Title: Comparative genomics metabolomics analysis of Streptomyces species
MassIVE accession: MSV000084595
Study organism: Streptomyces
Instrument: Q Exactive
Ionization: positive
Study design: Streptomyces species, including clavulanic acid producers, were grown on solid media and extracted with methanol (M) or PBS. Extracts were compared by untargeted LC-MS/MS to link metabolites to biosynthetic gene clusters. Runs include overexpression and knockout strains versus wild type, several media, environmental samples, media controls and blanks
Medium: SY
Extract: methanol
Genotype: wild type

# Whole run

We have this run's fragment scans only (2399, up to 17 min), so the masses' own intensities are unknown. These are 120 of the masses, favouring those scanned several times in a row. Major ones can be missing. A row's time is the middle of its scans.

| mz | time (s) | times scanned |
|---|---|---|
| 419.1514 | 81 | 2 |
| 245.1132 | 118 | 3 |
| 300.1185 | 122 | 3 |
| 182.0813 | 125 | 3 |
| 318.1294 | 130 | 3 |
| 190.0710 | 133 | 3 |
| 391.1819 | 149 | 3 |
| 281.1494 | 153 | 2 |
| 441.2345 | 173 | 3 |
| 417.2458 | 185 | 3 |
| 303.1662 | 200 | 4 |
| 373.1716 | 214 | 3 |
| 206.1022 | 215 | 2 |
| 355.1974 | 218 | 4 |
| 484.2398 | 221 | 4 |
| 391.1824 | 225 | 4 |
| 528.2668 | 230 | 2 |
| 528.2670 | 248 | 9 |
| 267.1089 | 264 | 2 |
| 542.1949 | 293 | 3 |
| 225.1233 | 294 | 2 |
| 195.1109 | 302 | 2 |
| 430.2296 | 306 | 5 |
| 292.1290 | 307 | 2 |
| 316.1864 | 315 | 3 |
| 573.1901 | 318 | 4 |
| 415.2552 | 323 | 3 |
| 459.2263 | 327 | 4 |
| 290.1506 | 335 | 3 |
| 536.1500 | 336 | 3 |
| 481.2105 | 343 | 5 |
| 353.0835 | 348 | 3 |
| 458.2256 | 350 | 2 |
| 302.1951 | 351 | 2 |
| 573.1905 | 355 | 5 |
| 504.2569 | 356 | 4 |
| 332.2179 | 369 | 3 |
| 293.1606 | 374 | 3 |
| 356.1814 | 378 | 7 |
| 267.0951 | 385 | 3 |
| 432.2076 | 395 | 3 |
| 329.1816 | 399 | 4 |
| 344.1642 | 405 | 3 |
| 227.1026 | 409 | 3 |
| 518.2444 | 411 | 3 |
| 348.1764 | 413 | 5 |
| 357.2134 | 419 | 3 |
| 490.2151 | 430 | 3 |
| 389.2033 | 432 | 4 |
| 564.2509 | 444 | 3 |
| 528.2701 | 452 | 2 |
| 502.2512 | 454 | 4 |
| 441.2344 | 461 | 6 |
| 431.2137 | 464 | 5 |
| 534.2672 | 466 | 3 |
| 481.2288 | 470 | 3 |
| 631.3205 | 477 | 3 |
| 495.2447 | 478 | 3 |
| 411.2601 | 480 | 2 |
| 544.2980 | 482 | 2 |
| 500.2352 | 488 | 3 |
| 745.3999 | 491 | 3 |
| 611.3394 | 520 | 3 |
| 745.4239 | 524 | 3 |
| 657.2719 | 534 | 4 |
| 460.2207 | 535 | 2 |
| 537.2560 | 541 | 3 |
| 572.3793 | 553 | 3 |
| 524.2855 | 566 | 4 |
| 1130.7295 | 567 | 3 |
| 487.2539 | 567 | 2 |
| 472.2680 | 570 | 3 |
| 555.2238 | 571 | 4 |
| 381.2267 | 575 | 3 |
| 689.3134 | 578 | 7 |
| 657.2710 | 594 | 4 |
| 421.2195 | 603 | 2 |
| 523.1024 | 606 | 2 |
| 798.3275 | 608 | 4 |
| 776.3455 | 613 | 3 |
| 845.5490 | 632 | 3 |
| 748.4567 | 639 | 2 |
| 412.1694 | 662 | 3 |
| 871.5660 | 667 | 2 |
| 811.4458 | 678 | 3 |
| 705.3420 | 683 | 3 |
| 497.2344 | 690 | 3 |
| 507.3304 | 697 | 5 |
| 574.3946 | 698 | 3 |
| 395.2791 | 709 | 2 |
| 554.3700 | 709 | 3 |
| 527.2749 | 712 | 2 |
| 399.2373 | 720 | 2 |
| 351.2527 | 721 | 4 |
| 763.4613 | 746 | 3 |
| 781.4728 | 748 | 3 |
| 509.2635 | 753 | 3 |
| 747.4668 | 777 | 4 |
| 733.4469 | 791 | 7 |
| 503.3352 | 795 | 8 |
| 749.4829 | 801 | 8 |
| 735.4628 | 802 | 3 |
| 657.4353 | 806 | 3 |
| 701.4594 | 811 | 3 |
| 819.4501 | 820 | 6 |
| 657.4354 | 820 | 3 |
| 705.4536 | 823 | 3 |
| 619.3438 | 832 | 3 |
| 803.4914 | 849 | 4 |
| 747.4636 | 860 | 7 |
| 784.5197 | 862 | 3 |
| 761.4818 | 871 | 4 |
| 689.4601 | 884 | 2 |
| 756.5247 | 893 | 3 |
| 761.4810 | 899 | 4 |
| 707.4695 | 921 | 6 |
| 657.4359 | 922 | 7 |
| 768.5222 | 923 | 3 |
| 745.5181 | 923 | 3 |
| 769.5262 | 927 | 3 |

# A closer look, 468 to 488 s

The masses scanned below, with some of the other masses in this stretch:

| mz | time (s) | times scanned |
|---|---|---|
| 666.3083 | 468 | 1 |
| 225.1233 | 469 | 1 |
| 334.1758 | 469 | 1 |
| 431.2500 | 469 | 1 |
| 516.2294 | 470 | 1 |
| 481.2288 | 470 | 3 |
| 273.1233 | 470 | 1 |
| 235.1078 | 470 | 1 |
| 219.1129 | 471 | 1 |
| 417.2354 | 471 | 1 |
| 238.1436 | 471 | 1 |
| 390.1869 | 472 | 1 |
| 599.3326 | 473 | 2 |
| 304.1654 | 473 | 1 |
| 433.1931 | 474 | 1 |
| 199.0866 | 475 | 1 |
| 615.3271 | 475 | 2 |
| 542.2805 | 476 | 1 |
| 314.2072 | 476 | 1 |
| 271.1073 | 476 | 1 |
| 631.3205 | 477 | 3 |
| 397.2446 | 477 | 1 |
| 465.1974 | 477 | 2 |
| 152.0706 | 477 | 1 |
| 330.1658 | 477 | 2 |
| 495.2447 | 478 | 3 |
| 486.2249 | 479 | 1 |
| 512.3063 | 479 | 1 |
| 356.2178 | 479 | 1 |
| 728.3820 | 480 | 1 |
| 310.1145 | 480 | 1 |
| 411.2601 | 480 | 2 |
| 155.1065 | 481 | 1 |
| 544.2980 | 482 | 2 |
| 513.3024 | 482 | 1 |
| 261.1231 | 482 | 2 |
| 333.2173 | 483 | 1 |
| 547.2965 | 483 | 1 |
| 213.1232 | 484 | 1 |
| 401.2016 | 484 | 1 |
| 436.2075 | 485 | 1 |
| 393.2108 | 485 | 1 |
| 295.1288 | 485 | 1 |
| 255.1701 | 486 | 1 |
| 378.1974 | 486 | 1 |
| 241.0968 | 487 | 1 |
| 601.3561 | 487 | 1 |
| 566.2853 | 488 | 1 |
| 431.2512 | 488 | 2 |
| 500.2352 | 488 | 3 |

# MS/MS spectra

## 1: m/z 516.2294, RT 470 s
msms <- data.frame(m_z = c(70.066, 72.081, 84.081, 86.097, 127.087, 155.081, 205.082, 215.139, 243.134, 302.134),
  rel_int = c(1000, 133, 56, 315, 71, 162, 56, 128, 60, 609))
Low-mass fragments fit 155.081 C7H11N2O2+, 127.087 C6H11N2O+, 86.097 C5H12N+, 84.081 C5H10N+. Commonly read as 86.097 (leucine or isoleucine immonium), though other structures fit. Formula: undetermined. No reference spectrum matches.

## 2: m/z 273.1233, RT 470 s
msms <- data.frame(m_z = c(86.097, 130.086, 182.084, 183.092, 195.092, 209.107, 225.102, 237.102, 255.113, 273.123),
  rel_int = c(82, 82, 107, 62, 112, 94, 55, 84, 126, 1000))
Ion C15H17N2O3+, likely [M+H]+ of C15H16N2O3; structure open.
Possible structures for C15H16N2O3 [M+H]+ (probability): OCC(O)C(O)Cc1nccc2c1[nH]c1ccccc12 (in silico) (0.19); 4-(9H-Pyrido[3,4-b]indol-1-yl)-1,2,4-butanetriol, OCC(O)CC(O)c1nccc2c1[nH]c1ccccc12 (0.05); none of these (0.76)
Peak assignments: 86.097 C5H12N+ (loss of C10H5NO3); 130.086 C6H12NO2+ (loss of C9H5NO); 182.084 C12H10N2+•; 183.092 C12H11N2+ (loss of C3H6O3); 195.092 C13H11N2+ (loss of C2H6O3); 209.107 C14H13N2+ (loss of CH2O2 + H2O); 225.102 C14H13N2O+ (loss of CH4O2); 237.102 C15H13N2O+ (loss of 2 H2O); 255.113 C15H15N2O2+ (loss of H2O); 273.123 C15H17N2O3+ precursor

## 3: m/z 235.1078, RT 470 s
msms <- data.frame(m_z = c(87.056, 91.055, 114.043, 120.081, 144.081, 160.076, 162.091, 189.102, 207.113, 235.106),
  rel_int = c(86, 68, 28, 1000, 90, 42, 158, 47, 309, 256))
Tentatively CYCLO(-PHE-SER), O=C1NC(Cc2ccccc2)C(=O)NC1CO or a related isomer (C12H14N2O3, [M+H]+). Likely class: Carboxylic acids and derivatives.
Peak assignments: 87.056 C3H7N2O+ (loss of C9H8O2); 91.055 C7H7+ (loss of C5H8N2O3); 120.081 C8H10N+ (loss of C4H5NO3); 144.081 C10H10N+ (loss of C2H5NO3); 160.076 C10H10NO+ (loss of C2H5NO2); 162.091 C10H12NO+ (loss of C2H3NO2); 189.102 C11H13N2O+ (loss of CH2O2); 207.113 C11H15N2O2+ (loss of CO); 235.106 C12H15N2O3+ precursor

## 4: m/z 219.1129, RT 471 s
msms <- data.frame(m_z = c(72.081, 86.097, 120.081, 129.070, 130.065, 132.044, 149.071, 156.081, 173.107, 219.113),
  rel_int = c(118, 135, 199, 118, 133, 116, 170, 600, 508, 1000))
Ion C12H15N2O2+, likely [M+H]+ of C12H14N2O2; structure open.
Peak assignments: 72.081 C4H10N+ (loss of C8H5NO2); 120.081 C8H10N+ (loss of C4H5NO2); 129.070 C10H9+ (loss of C2H6N2O2); 130.065 C9H8N+ (loss of C3H7NO2); 132.044 C8H6NO+ (loss of C4H9NO); 149.071 C8H9N2O+ (loss of C4H6O); 156.081 C11H10N+ (loss of CH5NO2); 173.107 C11H13N2+ (loss of CH2O2); 219.113 C12H15N2O2+ precursor

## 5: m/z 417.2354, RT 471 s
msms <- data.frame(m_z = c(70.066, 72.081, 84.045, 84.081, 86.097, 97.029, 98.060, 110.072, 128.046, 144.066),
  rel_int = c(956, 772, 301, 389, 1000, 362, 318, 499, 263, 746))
Low-mass fragments fit 144.066 C6H10NO3+, 110.072 C5H8N3+, 98.060 C5H8NO+, 97.029 C5H5O2+, 86.097 C5H12N+, 84.081 C5H10N+, 84.045 C4H6NO+. Commonly read as 110.072 (histidine immonium), 86.097 (leucine or isoleucine immonium), 84.081 (lysine or pipecolate immonium), though other structures fit. Formula: undetermined. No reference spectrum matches.

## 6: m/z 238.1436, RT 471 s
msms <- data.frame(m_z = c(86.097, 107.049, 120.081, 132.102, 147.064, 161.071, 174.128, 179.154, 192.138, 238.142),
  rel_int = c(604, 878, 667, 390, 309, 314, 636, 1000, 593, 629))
Neutral losses: CH2O2 to 192.138, CH2O2 + H2O to 174.128. Low-mass fragments fit 174.128 C12H16N+, 132.102 C6H14NO2+, 120.081 C8H10N+, 107.049 C7H7O+, 86.097 C5H12N+. Commonly read as 120.081 (phenylalanine immonium), 86.097 (leucine or isoleucine immonium), though other structures fit. Formula: undetermined. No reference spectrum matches.

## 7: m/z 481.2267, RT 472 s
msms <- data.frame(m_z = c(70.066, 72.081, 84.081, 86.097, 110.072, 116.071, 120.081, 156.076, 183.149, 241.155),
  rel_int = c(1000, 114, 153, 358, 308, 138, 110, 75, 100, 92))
Low-mass fragments fit 120.081 C8H10N+, 116.071 C5H10NO2+, 110.072 C5H8N3+, 86.097 C5H12N+, 84.081 C5H10N+. Commonly read as 110.072 (histidine immonium), 86.097 (leucine or isoleucine immonium), 84.081 (lysine or pipecolate immonium), though other structures fit. Formula: undetermined. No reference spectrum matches.

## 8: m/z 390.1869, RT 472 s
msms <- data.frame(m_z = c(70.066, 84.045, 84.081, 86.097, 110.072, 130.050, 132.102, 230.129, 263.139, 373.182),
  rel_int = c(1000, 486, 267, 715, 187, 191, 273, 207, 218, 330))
Tentative composition C16H28N3O8+. The call may need more than this one scan.
Possible structures for C16H27N3O8 [M+H]+ (probability): Glu-Glu-Leu, CC(C)CC(NC(=O)C(CCC(=O)O)NC(=O)C(N)CCC(=O)O)C(=O)O (0.22); Glu-Glu-Ile, CCC(C)C(NC(=O)C(CCC(=O)O)NC(=O)C(N)CCC(=O)O)C(=O)O (0.04); none of these (0.74)
Peak assignments: 70.066 C4H8N+; 84.045 C4H6NO+; 84.081 C5H10N+; 86.097 C5H12N+; 110.072 C5H8N3+; 130.050 C5H8NO3+; 132.102 C6H14NO2+; 230.129 C13H16N3O+; 263.139 C14H19N2O3+

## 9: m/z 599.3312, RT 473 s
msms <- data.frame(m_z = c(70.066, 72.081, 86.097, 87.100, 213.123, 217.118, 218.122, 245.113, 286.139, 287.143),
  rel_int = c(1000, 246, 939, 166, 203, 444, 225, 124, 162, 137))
Low-mass fragments fit 86.097 C5H12N+. Commonly read as 86.097 (leucine or isoleucine immonium), though other structures fit. Formula: undetermined. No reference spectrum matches.

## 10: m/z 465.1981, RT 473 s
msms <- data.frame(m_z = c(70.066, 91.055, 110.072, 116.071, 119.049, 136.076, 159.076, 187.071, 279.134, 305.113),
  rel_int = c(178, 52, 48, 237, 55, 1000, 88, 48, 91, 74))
Ion C21H29N4O8+, likely [M+H]+ of C21H28N4O8; structure open.
Peak assignments: 70.066 C4H8N+; 91.055 C7H7+; 110.072 C5H8N3+; 116.071 C5H10NO2+; 119.049 C8H7O+; 136.076 C8H10NO+; 159.076 C6H11N2O3+; 187.071 C7H11N2O4+; 279.134 C14H19N2O4+ (loss of C7H10N2O4); 305.113 C15H17N2O5+ (loss of C6H12N2O3)

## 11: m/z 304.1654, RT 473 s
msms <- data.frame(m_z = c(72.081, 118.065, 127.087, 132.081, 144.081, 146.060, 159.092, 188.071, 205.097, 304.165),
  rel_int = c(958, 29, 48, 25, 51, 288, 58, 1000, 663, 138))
Putatively Val-trp (C16H21N3O3, [M+H]+): CC(C)C(N)C(=O)NC(Cc1c[nH]c2ccccc12)C(=O)O. (Carboxylic acids and derivatives).
Peak assignments: 72.081 C4H10N+ valine immonium; 127.087 C6H11N2O+ (loss of C10H11NO2); 132.081 C9H10N+ (loss of C7H12N2O3); 144.081 C10H10N+ (loss of C6H12N2O3); 146.060 C9H8NO+ (loss of C7H14N2O2); 159.092 C10H11N2+ tryptophan immonium; 188.071 C11H10NO2+ (loss of C5H12N2O); 205.097 C11H13N2O2+ (loss of C5H9NO); 304.165 C16H22N3O3+ precursor

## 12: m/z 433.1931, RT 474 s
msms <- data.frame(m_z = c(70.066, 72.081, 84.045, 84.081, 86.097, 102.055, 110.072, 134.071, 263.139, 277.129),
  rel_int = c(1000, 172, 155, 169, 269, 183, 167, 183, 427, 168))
Low-mass fragments fit 134.071 C7H8N3+, 110.072 C5H8N3+, 102.055 C4H8NO2+, 86.097 C5H12N+, 84.081 C5H10N+, 84.045 C4H6NO+. Commonly read as 110.072 (histidine immonium), 86.097 (leucine or isoleucine immonium), 84.081 (lysine or pipecolate immonium), though other structures fit. Formula: undetermined. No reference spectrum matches.

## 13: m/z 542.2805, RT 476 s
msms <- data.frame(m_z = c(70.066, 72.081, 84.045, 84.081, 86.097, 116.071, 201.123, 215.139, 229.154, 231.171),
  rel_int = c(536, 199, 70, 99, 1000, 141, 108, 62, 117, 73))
Low-mass fragments fit 116.071 C5H10NO2+, 86.097 C5H12N+, 84.081 C5H10N+, 84.045 C4H6NO+. Commonly read as 86.097 (leucine or isoleucine immonium), though other structures fit. Formula: undetermined. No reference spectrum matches.

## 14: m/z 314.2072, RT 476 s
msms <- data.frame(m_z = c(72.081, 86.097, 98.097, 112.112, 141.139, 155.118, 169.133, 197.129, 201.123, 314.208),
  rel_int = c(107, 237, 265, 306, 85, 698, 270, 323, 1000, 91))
Ion C15H28N3O4+, likely [M+H]+ of C15H27N3O4; structure open. Likely class: Carboxylic acids and derivatives.
Peak assignments: 72.081 C4H10N+; 86.097 C5H12N+; 98.097 C6H12N+; 112.112 C7H14N+; 141.139 C8H17N2+ (loss of C7H11NO4); 155.118 C8H15N2O+ (loss of C7H13NO3); 169.133 C9H17N2O+ (loss of C6H11NO3); 197.129 C10H17N2O2+ (loss of C5H11NO2); 201.123 C9H17N2O3+ (loss of C6H11NO); 314.208 C15H28N3O4+ precursor

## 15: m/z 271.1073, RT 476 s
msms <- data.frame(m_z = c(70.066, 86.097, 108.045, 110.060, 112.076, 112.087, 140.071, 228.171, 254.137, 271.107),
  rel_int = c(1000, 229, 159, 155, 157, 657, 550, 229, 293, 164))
Tentative composition C15H15N2O3+. Another ion of the same compound would help confirm this.
Peak assignments: 70.066 C4H8N+; 108.045 C6H6NO+ (loss of C9H9NO2); 110.060 C6H8NO+ (loss of C9H7NO2); 112.076 C6H10NO+ (loss of C9H5NO2); 140.071 C7H10NO2+ (loss of C8H5NO); 271.107 C15H15N2O3+ precursor

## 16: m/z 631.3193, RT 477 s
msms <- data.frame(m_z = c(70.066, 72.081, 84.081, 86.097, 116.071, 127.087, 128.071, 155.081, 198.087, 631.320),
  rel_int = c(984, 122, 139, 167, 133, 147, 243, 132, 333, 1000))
Low-mass fragments fit 155.081 C7H11N2O2+, 128.071 C6H10NO2+, 127.087 C6H11N2O+, 116.071 C5H10NO2+, 86.097 C5H12N+, 84.081 C5H10N+. Commonly read as 86.097 (leucine or isoleucine immonium), though other structures fit. Formula: undetermined. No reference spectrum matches.

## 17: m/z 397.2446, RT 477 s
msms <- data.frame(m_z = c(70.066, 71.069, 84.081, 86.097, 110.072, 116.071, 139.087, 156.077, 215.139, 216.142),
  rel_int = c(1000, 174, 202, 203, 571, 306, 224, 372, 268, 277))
Tentative composition C19H33N4O5+. Another ion of the same compound would help confirm this.
Peak assignments: 70.066 C4H8N+; 84.081 C5H10N+; 86.097 C5H12N+; 110.072 C5H8N3+; 116.071 C5H10NO2+; 139.087 C7H11N2O+; 156.077 C6H10N3O2+; 215.139 C10H19N2O3+ (loss of C9H14N2O2)

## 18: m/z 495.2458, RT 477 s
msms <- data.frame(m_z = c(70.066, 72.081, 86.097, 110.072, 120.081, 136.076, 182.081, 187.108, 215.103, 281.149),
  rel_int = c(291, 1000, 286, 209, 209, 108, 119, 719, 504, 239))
Ion C23H35N4O8+, likely [M+H]+ of C23H34N4O8; structure open. Likely class: Polypeptides.
Possible structures for C23H34N4O8 [M+H]+ (probability): CC(C)C(NC(=O)C(N)CC(=O)O)C(=O)NC(C(=O)NC(Cc1ccc(O)cc1)C(=O)O)C(C)C (in silico) (0.09); CCCC(NC(=O)C(N)CC(=O)O)C(=O)NC(C(=O)NC(Cc1ccc(O)cc1)C(=O)O)C(C)C (0.04); none of these (0.87)
Peak assignments: 70.066 C4H8N+; 72.081 C4H10N+; 86.097 C5H12N+; 110.072 C5H8N3+; 120.081 C8H10N+; 136.076 C8H10NO+; 182.081 C9H12NO3+; 187.108 C8H15N2O3+; 215.103 C9H15N2O4+; 281.149 C14H21N2O4+

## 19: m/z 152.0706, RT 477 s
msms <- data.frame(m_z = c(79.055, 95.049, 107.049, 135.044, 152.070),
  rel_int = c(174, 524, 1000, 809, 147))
Composition C8H10NO2+; not identified further.
Peak assignments: 79.055 C6H7+ (loss of C2H3NO2); 95.049 C6H7O+ (loss of C2H3NO); 107.049 C7H7O+ (loss of CH3NO); 135.044 C8H7O2+ (loss of NH3); 152.070 C8H10NO2+ precursor

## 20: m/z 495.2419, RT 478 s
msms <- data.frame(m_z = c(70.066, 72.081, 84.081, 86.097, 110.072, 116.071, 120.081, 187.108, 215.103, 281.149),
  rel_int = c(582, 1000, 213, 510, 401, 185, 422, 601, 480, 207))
Low-mass fragments fit 120.081 C8H10N+, 116.071 C5H10NO2+, 110.072 C5H8N3+, 86.097 C5H12N+, 84.081 C5H10N+. Commonly read as 120.081 (phenylalanine immonium), 110.072 (histidine immonium), 86.097 (leucine or isoleucine immonium), though other structures fit. Formula: undetermined. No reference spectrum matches.

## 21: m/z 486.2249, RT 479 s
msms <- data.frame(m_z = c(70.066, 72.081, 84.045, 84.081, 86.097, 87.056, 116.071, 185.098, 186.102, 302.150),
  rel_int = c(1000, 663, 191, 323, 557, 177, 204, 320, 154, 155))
Low-mass fragments fit 116.071 C5H10NO2+, 87.056 C3H7N2O+, 86.097 C5H12N+, 84.081 C5H10N+, 84.045 C4H6NO+. Commonly read as 86.097 (leucine or isoleucine immonium), 84.081 (lysine or pipecolate immonium), 84.045 (glutamate or glutamine fragment), though other structures fit. Formula: undetermined. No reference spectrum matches.

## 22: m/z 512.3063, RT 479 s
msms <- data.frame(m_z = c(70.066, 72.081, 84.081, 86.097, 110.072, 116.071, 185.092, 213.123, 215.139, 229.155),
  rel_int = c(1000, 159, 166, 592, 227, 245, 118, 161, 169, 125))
Low-mass fragments fit 116.071 C5H10NO2+, 110.072 C5H8N3+, 86.097 C5H12N+, 84.081 C5H10N+. Commonly read as 110.072 (histidine immonium), 86.097 (leucine or isoleucine immonium), 84.081 (lysine or pipecolate immonium), though other structures fit. Formula: undetermined. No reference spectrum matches.

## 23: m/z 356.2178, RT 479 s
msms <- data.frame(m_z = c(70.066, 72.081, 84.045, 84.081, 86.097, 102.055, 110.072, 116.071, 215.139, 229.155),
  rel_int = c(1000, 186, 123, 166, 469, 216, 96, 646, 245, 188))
Ion C17H30N3O5+, likely [M+H]+ of C17H29N3O5; structure open.
Peak assignments: 70.066 C4H8N+; 72.081 C4H10N+; 84.045 C4H6NO+; 84.081 C5H10N+; 86.097 C5H12N+; 102.055 C4H8NO2+; 110.072 C5H8N3+; 116.071 C5H10NO2+; 215.139 C10H19N2O3+ (loss of C7H11NO2); 229.155 C11H21N2O3+ (loss of C6H9NO2)

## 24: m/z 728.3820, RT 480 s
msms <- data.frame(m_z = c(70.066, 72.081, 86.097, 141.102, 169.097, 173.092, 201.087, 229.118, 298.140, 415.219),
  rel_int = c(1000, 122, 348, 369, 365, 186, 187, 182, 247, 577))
Low-mass fragments fit 173.092 C7H13N2O3+, 169.097 C8H13N2O2+, 141.102 C7H13N2O+, 86.097 C5H12N+. Commonly read as 86.097 (leucine or isoleucine immonium), though other structures fit. Formula: undetermined. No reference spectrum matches.

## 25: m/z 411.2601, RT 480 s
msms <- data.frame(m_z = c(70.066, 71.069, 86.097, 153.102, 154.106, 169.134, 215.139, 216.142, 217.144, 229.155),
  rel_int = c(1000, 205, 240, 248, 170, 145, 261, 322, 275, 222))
Ion C20H35N4O5+, likely [M+H]+ of C20H34N4O5; structure open.
Peak assignments: 70.066 C4H8N+; 86.097 C5H12N+; 153.102 C8H13N2O+; 169.134 C9H17N2O+; 215.139 C10H19N2O3+ (loss of C10H16N2O2); 229.155 C11H21N2O3+ (loss of C9H14N2O2)

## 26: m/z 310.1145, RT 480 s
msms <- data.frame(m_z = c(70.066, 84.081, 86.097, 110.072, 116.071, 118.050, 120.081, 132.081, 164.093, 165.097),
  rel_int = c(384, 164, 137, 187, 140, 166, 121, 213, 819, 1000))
Tentative composition C12H16N5O5+. This scan alone may not settle the call.
Peak assignments: 70.066 C4H8N+; 84.081 C5H10N+; 86.097 C5H12N+; 110.072 C5H8N3+; 116.071 C5H10NO2+ (loss of C7H6N4O3); 118.050 C4H8NO3+ (loss of C8H8N4O2); 120.081 C8H10N+ (loss of C4H6N4O5); 132.081 C9H10N+ (loss of C3H6N4O5); 164.093 C7H10N5+ (loss of C5H6O5)

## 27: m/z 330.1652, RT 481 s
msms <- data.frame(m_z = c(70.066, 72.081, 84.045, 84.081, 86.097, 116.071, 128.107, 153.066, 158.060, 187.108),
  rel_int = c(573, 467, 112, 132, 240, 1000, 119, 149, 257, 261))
Low-mass fragments fit 158.060 C10H8NO+, 153.066 C7H9N2O2+, 128.107 C7H14NO+, 116.071 C5H10NO2+, 86.097 C5H12N+, 84.081 C5H10N+, 84.045 C4H6NO+. Formula: undetermined. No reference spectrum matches.

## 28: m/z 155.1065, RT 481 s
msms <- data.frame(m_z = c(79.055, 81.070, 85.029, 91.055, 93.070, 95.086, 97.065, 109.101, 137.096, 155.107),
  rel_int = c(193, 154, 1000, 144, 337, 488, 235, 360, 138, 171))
Ion C9H15O2+, likely [M+H]+ of C9H14O2; structure open.
Possible structures for C9H14O2 [M+H]+ (probability): 5-pent-1-enyloxolan-2-one, CCCC=CC1CCC(=O)O1 (0.07); 5-(3-methylbut-1-enyl)oxolan-2-one, CC(C)C=CC1CCC(=O)O1 (0.04); none of these (0.89)
Peak assignments: 79.055 C6H7+ (loss of C3H8O2); 81.070 C6H9+ (loss of C3H6O2); 85.029 C4H5O2+ (loss of C5H10); 91.055 C7H7+; 93.070 C7H9+ (loss of C2H6O2); 95.086 C7H11+ (loss of C2H4O2); 97.065 C6H9O+ (loss of C3H6O); 109.101 C8H13+ (loss of CH2O2); 137.096 C9H13O+ (loss of H2O); 155.107 C9H15O2+ precursor

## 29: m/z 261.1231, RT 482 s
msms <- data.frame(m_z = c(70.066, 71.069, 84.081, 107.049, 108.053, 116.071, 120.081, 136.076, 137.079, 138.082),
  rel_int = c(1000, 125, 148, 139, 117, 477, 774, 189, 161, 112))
Tentatively cyclo(tyrosyl-prolyl), O=C1NC(Cc2ccc(O)cc2)C(=O)N2CCCC12 or a related isomer (C14H16N2O3, [M+H]+). Likely class: Carboxylic acids and derivatives.
Peak assignments: 70.066 C4H8N+ (loss of C10H9NO3); 84.081 C5H10N+ (loss of C9H7NO3); 107.049 C7H7O+ (loss of C7H10N2O2); 116.071 C5H10NO2+ (loss of C9H7NO); 120.081 C8H10N+ (loss of C6H7NO3); 136.076 C8H10NO+ (loss of C6H7NO2)

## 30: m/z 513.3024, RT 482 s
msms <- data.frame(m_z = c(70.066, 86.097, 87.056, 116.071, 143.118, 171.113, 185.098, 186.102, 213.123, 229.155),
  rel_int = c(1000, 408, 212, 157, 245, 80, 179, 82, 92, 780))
Ion C23H41N6O7+, likely [M+H]+ of C23H40N6O7; structure open. Likely class: Polypeptides. This scan alone may not settle the call.
Peak assignments: 70.066 C4H8N+; 86.097 C5H12N+; 87.056 C3H7N2O+; 116.071 C5H10NO2+; 143.118 C7H15N2O+; 171.113 C8H15N2O2+; 213.123 C10H17N2O3+; 229.155 C11H21N2O3+

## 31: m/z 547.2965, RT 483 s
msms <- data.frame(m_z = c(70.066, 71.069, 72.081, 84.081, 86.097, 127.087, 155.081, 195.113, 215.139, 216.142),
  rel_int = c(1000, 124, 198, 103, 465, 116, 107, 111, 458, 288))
Low-mass fragments fit 155.081 C7H11N2O2+, 127.087 C6H11N2O+, 86.097 C5H12N+, 84.081 C5H10N+. Commonly read as 86.097 (leucine or isoleucine immonium), though other structures fit. Formula: undetermined. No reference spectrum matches.

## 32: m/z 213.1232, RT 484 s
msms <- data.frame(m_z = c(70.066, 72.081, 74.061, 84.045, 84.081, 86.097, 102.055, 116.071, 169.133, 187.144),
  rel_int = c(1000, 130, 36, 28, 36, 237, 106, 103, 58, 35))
Ion C10H17N2O3+, likely [M+H]+ of C10H16N2O3; structure open. Likely class: Carboxylic acids and derivatives.
Possible structures for C10H16N2O3 [M+H]+ (probability): Pro-Pro, O=C(O)C1CCCN1C(=O)C1CCCN1 (0.35); none of these (0.65)
Peak assignments: 70.066 C4H8N+ (loss of C6H9NO3); 72.081 C4H10N+ (loss of C6H7NO3); 86.097 C5H12N+ (loss of C5H5NO3); 102.055 C4H8NO2+ (loss of C6H9NO); 116.071 C5H10NO2+ (loss of C5H7NO); 169.133 C9H17N2O+ (loss of CO2)

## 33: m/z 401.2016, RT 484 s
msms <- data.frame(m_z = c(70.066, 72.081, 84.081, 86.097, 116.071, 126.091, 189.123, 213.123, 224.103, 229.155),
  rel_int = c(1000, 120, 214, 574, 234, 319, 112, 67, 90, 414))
Ion C17H29N4O7+, likely [M+H]+ of C17H28N4O7; structure open.
Peak assignments: 70.066 C4H8N+; 72.081 C4H10N+; 84.081 C5H10N+; 86.097 C5H12N+; 116.071 C5H10NO2+; 126.091 C7H12NO+; 189.123 C8H17N2O3+; 213.123 C10H17N2O3+ (loss of C7H12N2O4); 224.103 C10H14N3O3+ (loss of C7H15NO4); 229.155 C11H21N2O3+ (loss of C6H8N2O4)

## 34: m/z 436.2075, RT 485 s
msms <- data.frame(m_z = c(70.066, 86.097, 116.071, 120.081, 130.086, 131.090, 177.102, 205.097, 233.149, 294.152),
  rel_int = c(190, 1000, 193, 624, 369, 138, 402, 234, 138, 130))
Tentative composition C21H30N3O7+.
Peak assignments: 70.066 C4H8N+; 86.097 C5H12N+; 116.071 C5H10NO2+; 120.081 C8H10N+; 130.086 C6H12NO2+; 177.102 C10H13N2O+; 205.097 C11H13N2O2+; 233.149 C10H21N2O4+

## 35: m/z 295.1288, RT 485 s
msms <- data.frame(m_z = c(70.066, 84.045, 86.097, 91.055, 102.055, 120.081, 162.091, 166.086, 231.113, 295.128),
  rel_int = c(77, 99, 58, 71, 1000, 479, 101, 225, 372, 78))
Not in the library, but it fragments like H-Thr-Phe-OH (CC(O)C(N)C(=O)NC(Cc1ccccc1)C(=O)O) offset by +27.9949 = +CO. Formula C14H18N2O5, [M+H]+. Treat the relationship as a lead only.
Peak assignments: 70.066 C4H8N+; 84.045 C4H6NO+; 86.097 C5H12N+; 91.055 C7H7+; 102.055 C4H8NO2+ (loss of C10H11NO3); 120.081 C8H10N+ (loss of C6H9NO5); 162.091 C10H12NO+ (loss of C4H7NO4); 166.086 C9H12NO2+ (loss of C5H7NO3); 231.113 C13H15N2O2+ (loss of CH2O2 + H2O); 295.128 C14H19N2O5+ precursor

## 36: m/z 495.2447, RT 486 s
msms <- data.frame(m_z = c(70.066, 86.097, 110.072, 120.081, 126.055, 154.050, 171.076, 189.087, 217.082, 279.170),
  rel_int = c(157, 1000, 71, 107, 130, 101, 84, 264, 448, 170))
Ion C23H35N4O8+, likely [M+H]+ of C23H34N4O8; structure open. Likely class: Polypeptides.
Peak assignments: 70.066 C4H8N+; 86.097 C5H12N+; 110.072 C5H8N3+; 120.081 C8H10N+; 126.055 C6H8NO2+; 154.050 C7H8NO3+; 171.076 C7H11N2O3+; 189.087 C7H13N2O4+; 217.082 C8H13N2O5+; 279.170 C15H23N2O3+

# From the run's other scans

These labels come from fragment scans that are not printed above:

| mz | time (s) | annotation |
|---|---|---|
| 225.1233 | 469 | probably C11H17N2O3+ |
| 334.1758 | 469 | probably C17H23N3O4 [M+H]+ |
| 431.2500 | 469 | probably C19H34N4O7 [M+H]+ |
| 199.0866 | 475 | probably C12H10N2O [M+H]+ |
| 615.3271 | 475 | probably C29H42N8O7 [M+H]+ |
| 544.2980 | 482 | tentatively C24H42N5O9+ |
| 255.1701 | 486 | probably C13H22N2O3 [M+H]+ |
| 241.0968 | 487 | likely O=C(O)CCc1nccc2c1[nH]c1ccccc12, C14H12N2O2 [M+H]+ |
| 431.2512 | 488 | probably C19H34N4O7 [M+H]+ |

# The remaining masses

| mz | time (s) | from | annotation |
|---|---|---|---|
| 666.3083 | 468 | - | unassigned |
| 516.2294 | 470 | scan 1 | unassigned |
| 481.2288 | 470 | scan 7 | unassigned |
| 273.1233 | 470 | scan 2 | probably C15H16N2O3 [M+H]+ |
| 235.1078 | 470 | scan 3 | tentatively CYCLO(-PHE-SER) or an isomer, C12H14N2O3 [M+H]+ |
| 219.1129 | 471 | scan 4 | probably C12H14N2O2 [M+H]+ |
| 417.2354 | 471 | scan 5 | unassigned |
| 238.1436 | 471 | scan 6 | unassigned |
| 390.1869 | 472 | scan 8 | tentatively C16H28N3O8+ |
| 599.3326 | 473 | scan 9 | unassigned |
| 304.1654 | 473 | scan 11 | putatively Val-trp, C16H21N3O3 [M+H]+ |
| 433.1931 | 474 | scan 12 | unassigned |
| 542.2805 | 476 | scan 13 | unassigned |
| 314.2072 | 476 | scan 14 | probably C15H27N3O4 [M+H]+ |
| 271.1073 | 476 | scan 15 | tentatively C15H15N2O3+ |
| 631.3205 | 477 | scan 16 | unassigned |
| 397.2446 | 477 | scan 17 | tentatively C19H33N4O5+ |
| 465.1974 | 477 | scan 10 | probably C21H28N4O8 [M+H]+ |
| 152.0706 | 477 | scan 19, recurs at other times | C8H10NO2+ (perhaps background, or a peak's tail) |
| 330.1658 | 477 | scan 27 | unassigned |
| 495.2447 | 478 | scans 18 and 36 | probably C23H34N4O8 [M+H]+ |
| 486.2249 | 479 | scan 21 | unassigned |
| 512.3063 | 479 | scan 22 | unassigned |
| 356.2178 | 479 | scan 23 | probably C17H29N3O5 [M+H]+ |
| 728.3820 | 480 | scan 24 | unassigned |
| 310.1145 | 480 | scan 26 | tentatively C12H16N5O5+ |
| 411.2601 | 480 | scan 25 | probably C20H34N4O5 [M+H]+ |
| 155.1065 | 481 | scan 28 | probably C9H14O2 [M+H]+ |
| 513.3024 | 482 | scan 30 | probably C23H40N6O7 [M+H]+ |
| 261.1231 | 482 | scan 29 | tentatively cyclo(tyrosyl-prolyl) or an isomer, C14H16N2O3 [M+H]+ |
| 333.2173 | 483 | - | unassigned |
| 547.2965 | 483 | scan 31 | unassigned |
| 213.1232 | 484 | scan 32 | probably C10H16N2O3 [M+H]+ |
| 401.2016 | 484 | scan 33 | probably C17H28N4O7 [M+H]+ |
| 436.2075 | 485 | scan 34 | tentatively C21H30N3O7+ |
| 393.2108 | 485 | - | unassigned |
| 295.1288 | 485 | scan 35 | probably C14H18N2O5 [M+H]+ |
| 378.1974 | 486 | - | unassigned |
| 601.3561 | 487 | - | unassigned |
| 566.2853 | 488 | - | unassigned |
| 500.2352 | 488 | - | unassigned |